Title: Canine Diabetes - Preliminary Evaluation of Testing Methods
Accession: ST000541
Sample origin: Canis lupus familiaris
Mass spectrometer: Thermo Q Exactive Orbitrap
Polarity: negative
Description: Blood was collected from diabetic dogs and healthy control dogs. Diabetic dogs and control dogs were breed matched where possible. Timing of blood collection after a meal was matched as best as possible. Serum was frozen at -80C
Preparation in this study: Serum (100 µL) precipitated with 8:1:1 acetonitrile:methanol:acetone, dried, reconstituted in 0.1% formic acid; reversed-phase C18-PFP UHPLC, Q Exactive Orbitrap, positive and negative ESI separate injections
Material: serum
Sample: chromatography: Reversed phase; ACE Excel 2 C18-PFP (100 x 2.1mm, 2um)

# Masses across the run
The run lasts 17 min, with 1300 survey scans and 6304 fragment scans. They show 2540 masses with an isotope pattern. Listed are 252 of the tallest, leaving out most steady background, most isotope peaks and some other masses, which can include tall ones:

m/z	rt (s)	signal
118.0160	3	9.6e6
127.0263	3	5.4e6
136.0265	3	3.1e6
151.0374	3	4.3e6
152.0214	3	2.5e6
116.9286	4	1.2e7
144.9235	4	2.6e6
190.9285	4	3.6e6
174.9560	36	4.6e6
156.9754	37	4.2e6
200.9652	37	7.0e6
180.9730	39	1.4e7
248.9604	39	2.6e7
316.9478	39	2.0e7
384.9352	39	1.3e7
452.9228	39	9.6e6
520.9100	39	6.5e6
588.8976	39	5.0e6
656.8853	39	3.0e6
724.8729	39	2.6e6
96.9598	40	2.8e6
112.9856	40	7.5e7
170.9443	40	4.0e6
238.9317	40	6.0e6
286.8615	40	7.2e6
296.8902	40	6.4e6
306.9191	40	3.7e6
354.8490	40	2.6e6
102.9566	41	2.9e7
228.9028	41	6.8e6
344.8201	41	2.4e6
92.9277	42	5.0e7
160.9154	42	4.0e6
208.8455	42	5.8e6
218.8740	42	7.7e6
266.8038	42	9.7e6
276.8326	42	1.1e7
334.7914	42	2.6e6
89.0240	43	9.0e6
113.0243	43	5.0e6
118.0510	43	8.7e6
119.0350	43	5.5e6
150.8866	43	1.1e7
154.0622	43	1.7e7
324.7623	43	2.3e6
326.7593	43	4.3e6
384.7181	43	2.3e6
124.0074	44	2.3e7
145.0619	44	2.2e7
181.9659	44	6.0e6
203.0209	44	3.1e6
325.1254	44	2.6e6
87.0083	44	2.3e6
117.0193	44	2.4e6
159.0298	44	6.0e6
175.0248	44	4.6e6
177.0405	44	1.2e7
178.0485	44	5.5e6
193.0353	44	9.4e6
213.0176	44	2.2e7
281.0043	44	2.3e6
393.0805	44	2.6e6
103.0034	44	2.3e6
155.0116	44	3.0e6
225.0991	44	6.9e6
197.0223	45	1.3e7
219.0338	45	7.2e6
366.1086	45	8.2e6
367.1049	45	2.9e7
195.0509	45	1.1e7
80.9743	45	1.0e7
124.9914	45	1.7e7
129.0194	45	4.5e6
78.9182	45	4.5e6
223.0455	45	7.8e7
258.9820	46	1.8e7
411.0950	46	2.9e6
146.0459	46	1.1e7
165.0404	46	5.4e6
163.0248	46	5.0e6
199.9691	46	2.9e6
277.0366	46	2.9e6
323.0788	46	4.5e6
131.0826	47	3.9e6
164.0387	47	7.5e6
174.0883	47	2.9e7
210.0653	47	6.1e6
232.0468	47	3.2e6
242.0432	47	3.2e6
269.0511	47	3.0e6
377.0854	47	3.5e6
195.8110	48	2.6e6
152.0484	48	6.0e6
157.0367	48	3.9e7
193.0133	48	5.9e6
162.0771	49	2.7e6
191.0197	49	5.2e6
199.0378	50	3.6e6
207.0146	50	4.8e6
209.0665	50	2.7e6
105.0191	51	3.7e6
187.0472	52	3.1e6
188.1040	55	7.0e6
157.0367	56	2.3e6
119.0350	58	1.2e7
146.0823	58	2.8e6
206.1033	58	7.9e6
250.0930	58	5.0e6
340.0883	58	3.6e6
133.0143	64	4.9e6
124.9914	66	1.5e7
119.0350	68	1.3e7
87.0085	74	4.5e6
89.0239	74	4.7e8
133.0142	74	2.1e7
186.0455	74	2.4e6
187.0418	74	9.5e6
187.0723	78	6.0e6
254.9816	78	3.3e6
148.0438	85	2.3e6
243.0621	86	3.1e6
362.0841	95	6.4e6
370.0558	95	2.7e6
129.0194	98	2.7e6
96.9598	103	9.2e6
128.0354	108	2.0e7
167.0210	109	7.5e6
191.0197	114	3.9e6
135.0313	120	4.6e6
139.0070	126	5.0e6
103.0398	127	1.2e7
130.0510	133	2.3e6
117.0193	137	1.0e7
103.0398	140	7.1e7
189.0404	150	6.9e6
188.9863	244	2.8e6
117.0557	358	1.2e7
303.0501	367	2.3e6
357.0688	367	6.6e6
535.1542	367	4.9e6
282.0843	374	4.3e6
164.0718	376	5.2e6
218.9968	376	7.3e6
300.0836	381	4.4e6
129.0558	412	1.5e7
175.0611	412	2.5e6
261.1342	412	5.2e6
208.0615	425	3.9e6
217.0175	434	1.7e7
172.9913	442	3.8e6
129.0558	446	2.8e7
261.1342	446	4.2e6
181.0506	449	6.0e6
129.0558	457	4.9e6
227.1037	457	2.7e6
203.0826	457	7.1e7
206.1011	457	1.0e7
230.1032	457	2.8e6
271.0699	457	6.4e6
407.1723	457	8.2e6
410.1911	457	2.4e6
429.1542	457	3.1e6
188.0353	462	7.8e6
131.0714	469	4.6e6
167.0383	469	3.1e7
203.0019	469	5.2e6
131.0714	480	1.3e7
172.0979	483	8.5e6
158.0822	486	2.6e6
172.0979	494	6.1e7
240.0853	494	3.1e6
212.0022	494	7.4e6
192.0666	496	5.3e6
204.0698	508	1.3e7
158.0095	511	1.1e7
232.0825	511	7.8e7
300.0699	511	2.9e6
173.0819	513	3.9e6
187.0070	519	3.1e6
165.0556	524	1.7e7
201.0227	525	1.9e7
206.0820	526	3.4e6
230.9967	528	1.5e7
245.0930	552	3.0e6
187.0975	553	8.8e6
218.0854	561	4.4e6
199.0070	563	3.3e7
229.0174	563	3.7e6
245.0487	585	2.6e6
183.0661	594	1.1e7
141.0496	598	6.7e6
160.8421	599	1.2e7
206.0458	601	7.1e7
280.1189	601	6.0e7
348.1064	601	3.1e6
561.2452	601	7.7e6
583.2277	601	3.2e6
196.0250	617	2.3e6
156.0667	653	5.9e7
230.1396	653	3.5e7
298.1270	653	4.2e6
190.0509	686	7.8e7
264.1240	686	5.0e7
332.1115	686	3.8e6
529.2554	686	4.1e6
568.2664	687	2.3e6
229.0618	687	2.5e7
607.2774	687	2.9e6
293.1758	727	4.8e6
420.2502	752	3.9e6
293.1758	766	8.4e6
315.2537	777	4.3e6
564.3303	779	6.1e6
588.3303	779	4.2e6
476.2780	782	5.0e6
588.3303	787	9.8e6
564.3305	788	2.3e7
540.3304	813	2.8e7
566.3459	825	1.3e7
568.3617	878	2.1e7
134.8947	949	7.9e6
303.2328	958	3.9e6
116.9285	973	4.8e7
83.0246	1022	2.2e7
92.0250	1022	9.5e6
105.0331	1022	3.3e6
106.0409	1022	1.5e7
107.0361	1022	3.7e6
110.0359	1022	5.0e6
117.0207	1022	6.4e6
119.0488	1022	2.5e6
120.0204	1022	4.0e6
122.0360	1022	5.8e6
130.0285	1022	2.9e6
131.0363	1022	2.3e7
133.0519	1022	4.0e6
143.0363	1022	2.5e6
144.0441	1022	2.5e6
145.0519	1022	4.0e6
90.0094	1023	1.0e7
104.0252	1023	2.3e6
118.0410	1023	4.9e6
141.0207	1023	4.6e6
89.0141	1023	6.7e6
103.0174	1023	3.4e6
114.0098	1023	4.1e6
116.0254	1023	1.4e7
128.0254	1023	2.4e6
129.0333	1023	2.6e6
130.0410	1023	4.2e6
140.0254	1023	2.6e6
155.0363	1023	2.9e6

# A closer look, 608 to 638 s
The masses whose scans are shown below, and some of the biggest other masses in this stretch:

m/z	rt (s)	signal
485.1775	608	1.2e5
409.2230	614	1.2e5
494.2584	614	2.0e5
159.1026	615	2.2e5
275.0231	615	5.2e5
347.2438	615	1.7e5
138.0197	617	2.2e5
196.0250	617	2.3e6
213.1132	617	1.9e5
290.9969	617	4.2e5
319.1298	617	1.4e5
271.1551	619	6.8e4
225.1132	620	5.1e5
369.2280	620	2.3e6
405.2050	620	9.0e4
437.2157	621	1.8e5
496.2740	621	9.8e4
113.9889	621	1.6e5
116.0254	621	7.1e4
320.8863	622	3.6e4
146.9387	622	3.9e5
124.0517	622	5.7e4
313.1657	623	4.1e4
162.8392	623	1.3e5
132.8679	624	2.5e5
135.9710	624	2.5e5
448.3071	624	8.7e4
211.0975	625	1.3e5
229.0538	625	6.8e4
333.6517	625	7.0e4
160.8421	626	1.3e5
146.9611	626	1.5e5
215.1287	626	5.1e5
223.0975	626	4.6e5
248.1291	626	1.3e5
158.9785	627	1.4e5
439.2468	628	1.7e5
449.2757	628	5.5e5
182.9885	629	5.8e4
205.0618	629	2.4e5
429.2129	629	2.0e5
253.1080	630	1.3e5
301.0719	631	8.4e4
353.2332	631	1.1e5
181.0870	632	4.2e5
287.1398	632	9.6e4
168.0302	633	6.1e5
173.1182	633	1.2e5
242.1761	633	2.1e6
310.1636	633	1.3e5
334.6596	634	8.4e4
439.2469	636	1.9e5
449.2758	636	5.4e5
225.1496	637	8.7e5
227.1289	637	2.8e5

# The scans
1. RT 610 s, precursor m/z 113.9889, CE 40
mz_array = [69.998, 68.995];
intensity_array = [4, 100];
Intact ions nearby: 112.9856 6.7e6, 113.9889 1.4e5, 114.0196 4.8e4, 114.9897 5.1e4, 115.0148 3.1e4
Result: Likely Trifluoroacetic acid, O=C(O)C(F)(F)F (C2HF3O2, [M-H]-). The selected precursor is its M+1 isotope peak.

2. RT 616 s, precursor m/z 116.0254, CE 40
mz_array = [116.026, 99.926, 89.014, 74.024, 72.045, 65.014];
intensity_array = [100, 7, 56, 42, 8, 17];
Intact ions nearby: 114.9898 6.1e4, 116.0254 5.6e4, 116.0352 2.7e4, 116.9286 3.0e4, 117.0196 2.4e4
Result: C6H2N3-; most likely C6H3N3 as [M-H]-. No structure assigned.

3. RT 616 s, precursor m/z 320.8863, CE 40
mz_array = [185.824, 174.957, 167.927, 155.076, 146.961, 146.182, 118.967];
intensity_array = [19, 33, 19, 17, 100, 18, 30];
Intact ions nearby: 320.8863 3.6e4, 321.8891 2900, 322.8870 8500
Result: Likely inorganic or metal-containing ion. A better scan would help confirm this.

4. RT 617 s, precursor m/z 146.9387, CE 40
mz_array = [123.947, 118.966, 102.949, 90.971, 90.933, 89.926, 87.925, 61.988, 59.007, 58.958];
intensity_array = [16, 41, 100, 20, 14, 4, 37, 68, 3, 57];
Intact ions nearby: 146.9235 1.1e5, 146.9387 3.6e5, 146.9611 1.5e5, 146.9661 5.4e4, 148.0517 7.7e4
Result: Likely inorganic or metal-containing ion.

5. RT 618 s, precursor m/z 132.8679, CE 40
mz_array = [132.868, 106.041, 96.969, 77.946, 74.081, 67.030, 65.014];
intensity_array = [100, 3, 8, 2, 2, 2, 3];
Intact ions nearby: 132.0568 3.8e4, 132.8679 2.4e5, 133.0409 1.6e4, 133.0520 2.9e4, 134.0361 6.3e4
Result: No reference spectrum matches. Formula: undetermined.

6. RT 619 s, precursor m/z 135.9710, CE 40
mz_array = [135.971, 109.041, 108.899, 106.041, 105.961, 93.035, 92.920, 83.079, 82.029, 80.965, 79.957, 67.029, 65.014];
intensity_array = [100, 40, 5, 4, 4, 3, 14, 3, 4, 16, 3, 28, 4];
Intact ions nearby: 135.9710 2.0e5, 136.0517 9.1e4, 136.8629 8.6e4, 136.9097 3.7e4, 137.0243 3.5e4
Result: C2H2NO4S-; most likely C2H3NO4S as [M-H]-. No structure assigned.

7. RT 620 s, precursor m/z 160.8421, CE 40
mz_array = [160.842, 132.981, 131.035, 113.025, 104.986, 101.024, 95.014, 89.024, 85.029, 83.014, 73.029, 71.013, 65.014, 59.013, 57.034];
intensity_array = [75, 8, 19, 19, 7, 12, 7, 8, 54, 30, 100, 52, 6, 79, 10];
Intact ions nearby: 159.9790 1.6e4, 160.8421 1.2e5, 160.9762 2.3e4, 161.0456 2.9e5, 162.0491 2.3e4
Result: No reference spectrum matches. Formula: undetermined. The spectrum may be mixed.

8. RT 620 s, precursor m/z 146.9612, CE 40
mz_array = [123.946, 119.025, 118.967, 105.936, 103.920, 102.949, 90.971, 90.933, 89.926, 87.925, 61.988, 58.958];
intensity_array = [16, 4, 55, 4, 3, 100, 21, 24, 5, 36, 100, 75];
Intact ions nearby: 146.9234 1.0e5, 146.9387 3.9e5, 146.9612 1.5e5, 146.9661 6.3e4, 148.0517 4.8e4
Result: Likely inorganic or metal-containing ion. The spectrum may be mixed.

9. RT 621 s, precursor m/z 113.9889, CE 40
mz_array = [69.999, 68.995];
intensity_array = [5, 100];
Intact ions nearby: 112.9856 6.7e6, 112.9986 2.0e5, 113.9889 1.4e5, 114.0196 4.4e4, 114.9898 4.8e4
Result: Likely Trifluoroacetic acid, O=C(O)C(F)(F)F (C2HF3O2, [M-H]-). The selected precursor is its M+1 isotope peak.

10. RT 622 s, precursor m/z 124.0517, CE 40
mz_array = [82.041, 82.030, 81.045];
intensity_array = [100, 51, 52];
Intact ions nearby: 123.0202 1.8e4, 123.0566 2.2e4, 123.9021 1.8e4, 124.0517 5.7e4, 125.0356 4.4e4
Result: C5H6N3O-; most likely C5H7N3O as [M-H]-. No structure assigned.
Ranked candidates for C5H7N3O [M-H]-:
  2-amino-4-hydroxy-6-methylpyrimidine, Cc1cc(O)nc(N)n1, p=8%
  6-amino-2-imino-3H-pyridin-4-ol, N=C1CC(O)=CC(N)=N1, p=5%
  something else, p=87%
Annotated peaks:
  82.041 C3H4N3- loss of C2H2O
  82.030 C4H4NO- loss of CH2N2
  81.045 C4H5N2- loss of HNCO

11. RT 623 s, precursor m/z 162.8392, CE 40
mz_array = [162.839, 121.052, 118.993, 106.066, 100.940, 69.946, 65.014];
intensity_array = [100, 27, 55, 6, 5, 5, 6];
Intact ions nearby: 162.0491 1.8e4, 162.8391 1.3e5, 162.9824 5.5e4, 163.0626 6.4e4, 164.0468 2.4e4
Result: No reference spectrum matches. Formula: undetermined. The spectrum may be mixed.

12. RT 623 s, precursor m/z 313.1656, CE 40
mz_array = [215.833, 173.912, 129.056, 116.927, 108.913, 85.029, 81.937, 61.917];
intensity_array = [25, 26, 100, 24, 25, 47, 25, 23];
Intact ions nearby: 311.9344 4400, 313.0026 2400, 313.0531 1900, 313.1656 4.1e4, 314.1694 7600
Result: Ion formula probably C16H25O6-. Some main peaks are unassigned, so the spectrum may be mixed.

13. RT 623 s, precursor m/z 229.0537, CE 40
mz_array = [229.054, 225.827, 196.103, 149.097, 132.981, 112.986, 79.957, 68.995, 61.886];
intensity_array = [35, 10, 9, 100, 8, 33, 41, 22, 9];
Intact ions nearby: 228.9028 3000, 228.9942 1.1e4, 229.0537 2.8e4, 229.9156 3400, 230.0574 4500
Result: C10H13O4S-; most likely C10H14O4S as [M-H]-. No structure assigned. Class: Organic sulfuric acids and derivatives.
Ranked candidates for C10H14O4S [M-H]-:
  thymol sulfate, Cc1ccc(C(C)C)c(OS(=O)(=O)O)c1, p=7%
  (2-methyl-5-propan-2-ylphenyl) hydrogen sulfate, Cc1ccc(C(C)C)cc1OS(=O)(=O)O, p=4%
  something else, p=89%
Annotated peaks:
  229.054 C10H13O4S- (precursor)
  149.097 C10H13O- loss of SO3

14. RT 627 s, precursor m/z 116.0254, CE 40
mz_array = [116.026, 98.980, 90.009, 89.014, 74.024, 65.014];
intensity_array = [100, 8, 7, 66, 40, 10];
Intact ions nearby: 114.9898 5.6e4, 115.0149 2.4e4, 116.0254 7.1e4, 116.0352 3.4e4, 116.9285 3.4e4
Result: C6H2N3-; most likely C6H3N3 as [M-H]-. No structure assigned.
Ranked candidates for C6H3N3 [M-H]-:
  prop-1-ene-1,1,3-tricarbonitrile, N#CCC=C(C#N)C#N, p=10%
  1H-pyrrole-3,4-dicarbonitrile, N#Cc1c[nH]cc1C#N, p=4%
  1H-pyrrole-2,3-dicarbonitrile, N#Cc1cc[nH]c1C#N, p=3%
  something else, p=83%
Annotated peaks:
  116.026 C6H2N3- (precursor)
  90.009 C4N3- loss of C2H2

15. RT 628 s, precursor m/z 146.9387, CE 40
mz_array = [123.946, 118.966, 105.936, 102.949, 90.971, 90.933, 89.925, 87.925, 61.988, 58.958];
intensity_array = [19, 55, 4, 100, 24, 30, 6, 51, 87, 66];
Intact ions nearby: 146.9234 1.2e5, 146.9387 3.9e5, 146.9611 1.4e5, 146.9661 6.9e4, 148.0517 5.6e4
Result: Likely inorganic or metal-containing ion.

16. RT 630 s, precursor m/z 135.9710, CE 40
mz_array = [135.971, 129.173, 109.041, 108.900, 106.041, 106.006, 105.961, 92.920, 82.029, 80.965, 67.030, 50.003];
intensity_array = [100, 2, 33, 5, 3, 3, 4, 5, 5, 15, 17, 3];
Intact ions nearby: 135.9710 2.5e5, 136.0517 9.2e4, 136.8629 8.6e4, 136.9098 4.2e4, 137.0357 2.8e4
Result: C2H2NO4S-; most likely C2H3NO4S as [M-H]-. No structure assigned.

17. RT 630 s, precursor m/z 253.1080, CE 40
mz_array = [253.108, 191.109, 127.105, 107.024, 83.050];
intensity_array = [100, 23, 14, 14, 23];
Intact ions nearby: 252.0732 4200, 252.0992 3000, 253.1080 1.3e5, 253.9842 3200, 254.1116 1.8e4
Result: Composition C13H17O5-; not identified further.
Ranked candidates for C13H18O5 [M-H]-:
  2,4,5-triacetylcyclohexane-1-carboxylic acid, CC(=O)C1CC(C(C)=O)C(C(=O)O)CC1C(C)=O, p=7%
  CC1CC2OC(=O)C(C(=O)O)C2CC=C1CCO (in silico), p=3%
  something else, p=90%
Annotated peaks:
  253.108 C13H17O5- (precursor)
  191.109 C12H15O2- loss of CH2O3
  83.050 C5H7O-

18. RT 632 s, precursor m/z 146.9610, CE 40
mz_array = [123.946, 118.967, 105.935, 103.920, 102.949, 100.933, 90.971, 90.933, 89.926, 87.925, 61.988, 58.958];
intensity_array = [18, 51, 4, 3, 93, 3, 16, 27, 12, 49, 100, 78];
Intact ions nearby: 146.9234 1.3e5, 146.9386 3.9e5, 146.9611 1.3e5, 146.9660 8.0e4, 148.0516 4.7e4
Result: Likely inorganic or metal-containing ion. The spectrum may be mixed.

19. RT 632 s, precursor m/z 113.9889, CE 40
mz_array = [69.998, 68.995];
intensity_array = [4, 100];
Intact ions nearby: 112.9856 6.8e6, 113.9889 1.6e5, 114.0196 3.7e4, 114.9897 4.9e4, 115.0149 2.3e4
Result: Likely Trifluoroacetic acid, O=C(O)C(F)(F)F (C2HF3O2, [M-H]-). Class: Carboxylic acids and derivatives. The selected precursor is its M+1 isotope peak.

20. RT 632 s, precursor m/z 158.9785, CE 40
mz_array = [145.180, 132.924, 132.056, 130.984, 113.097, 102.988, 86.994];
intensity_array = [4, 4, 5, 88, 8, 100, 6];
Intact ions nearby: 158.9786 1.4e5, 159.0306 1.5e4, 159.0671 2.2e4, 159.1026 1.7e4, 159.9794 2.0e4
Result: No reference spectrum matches. Formula: undetermined. Losses from the precursor: CO to 130.984.

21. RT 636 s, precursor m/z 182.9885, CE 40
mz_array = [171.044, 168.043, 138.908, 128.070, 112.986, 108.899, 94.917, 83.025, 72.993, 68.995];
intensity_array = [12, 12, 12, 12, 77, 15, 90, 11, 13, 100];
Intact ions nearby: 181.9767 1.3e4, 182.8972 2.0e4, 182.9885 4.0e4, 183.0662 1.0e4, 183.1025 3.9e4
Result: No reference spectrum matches. Formula: undetermined. The spectrum may be mixed.

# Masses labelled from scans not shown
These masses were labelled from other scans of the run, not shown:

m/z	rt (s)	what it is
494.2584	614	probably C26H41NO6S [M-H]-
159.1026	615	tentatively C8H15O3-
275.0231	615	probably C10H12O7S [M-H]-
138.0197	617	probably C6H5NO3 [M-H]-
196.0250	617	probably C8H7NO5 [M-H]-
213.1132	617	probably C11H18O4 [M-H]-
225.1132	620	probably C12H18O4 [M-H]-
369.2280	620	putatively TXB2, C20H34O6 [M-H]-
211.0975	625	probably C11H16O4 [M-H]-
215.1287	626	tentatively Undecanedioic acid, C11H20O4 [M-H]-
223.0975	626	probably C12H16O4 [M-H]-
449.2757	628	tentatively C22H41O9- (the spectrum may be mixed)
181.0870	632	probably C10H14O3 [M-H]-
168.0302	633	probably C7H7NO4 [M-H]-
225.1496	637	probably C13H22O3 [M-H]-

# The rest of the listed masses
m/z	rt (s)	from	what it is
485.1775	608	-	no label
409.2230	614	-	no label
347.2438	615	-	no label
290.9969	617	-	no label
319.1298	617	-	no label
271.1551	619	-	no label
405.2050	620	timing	probably [M+Cl]- of the molecule that gives 369.2280 (putatively TXB2)
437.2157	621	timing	probably [M-H+HCOONa]- of the molecule that gives 369.2280 (putatively TXB2)
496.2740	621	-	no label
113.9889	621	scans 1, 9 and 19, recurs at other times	perhaps an isotope peak of C2F3O2- (perhaps background, or a peak's tail)
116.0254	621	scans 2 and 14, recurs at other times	probably C6H3N3 [M-H]- (perhaps background, or a peak's tail)
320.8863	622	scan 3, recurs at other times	probably an inorganic or metal-containing ion (perhaps background, or a peak's tail)
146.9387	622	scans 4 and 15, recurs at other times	probably an inorganic or metal-containing ion (perhaps background, or a peak's tail)
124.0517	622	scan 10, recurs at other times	probably C5H7N3O [M-H]- (perhaps background, or a peak's tail)
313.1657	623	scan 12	tentatively C16H25O6- (the spectrum may be mixed)
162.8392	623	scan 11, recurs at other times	no label (perhaps background, or a peak's tail)
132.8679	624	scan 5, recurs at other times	no label (perhaps background, or a peak's tail)
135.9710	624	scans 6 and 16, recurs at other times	probably C2H3NO4S [M-H]- (perhaps background, or a peak's tail)
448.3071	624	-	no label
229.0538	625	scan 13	probably C10H14O4S [M-H]-
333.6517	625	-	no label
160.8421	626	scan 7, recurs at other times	no label (perhaps background, or a peak's tail)
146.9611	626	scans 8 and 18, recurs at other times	probably an inorganic or metal-containing ion (perhaps background, or a peak's tail)
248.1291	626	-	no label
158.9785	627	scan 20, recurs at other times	no label (perhaps background, or a peak's tail)
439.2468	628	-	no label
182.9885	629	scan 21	no label
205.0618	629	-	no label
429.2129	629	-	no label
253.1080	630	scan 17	C13H17O5-
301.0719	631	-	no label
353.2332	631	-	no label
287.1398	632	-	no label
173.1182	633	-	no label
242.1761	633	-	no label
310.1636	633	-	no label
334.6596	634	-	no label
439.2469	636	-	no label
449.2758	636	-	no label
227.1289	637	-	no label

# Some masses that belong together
- At 620 s, 3 masses probably come from one molecule, putatively TXB2 (C20H34O6): 369.2280 [M-H]-, 405.2050 [M+Cl]- and 437.2157 [M-H+HCOONa]-.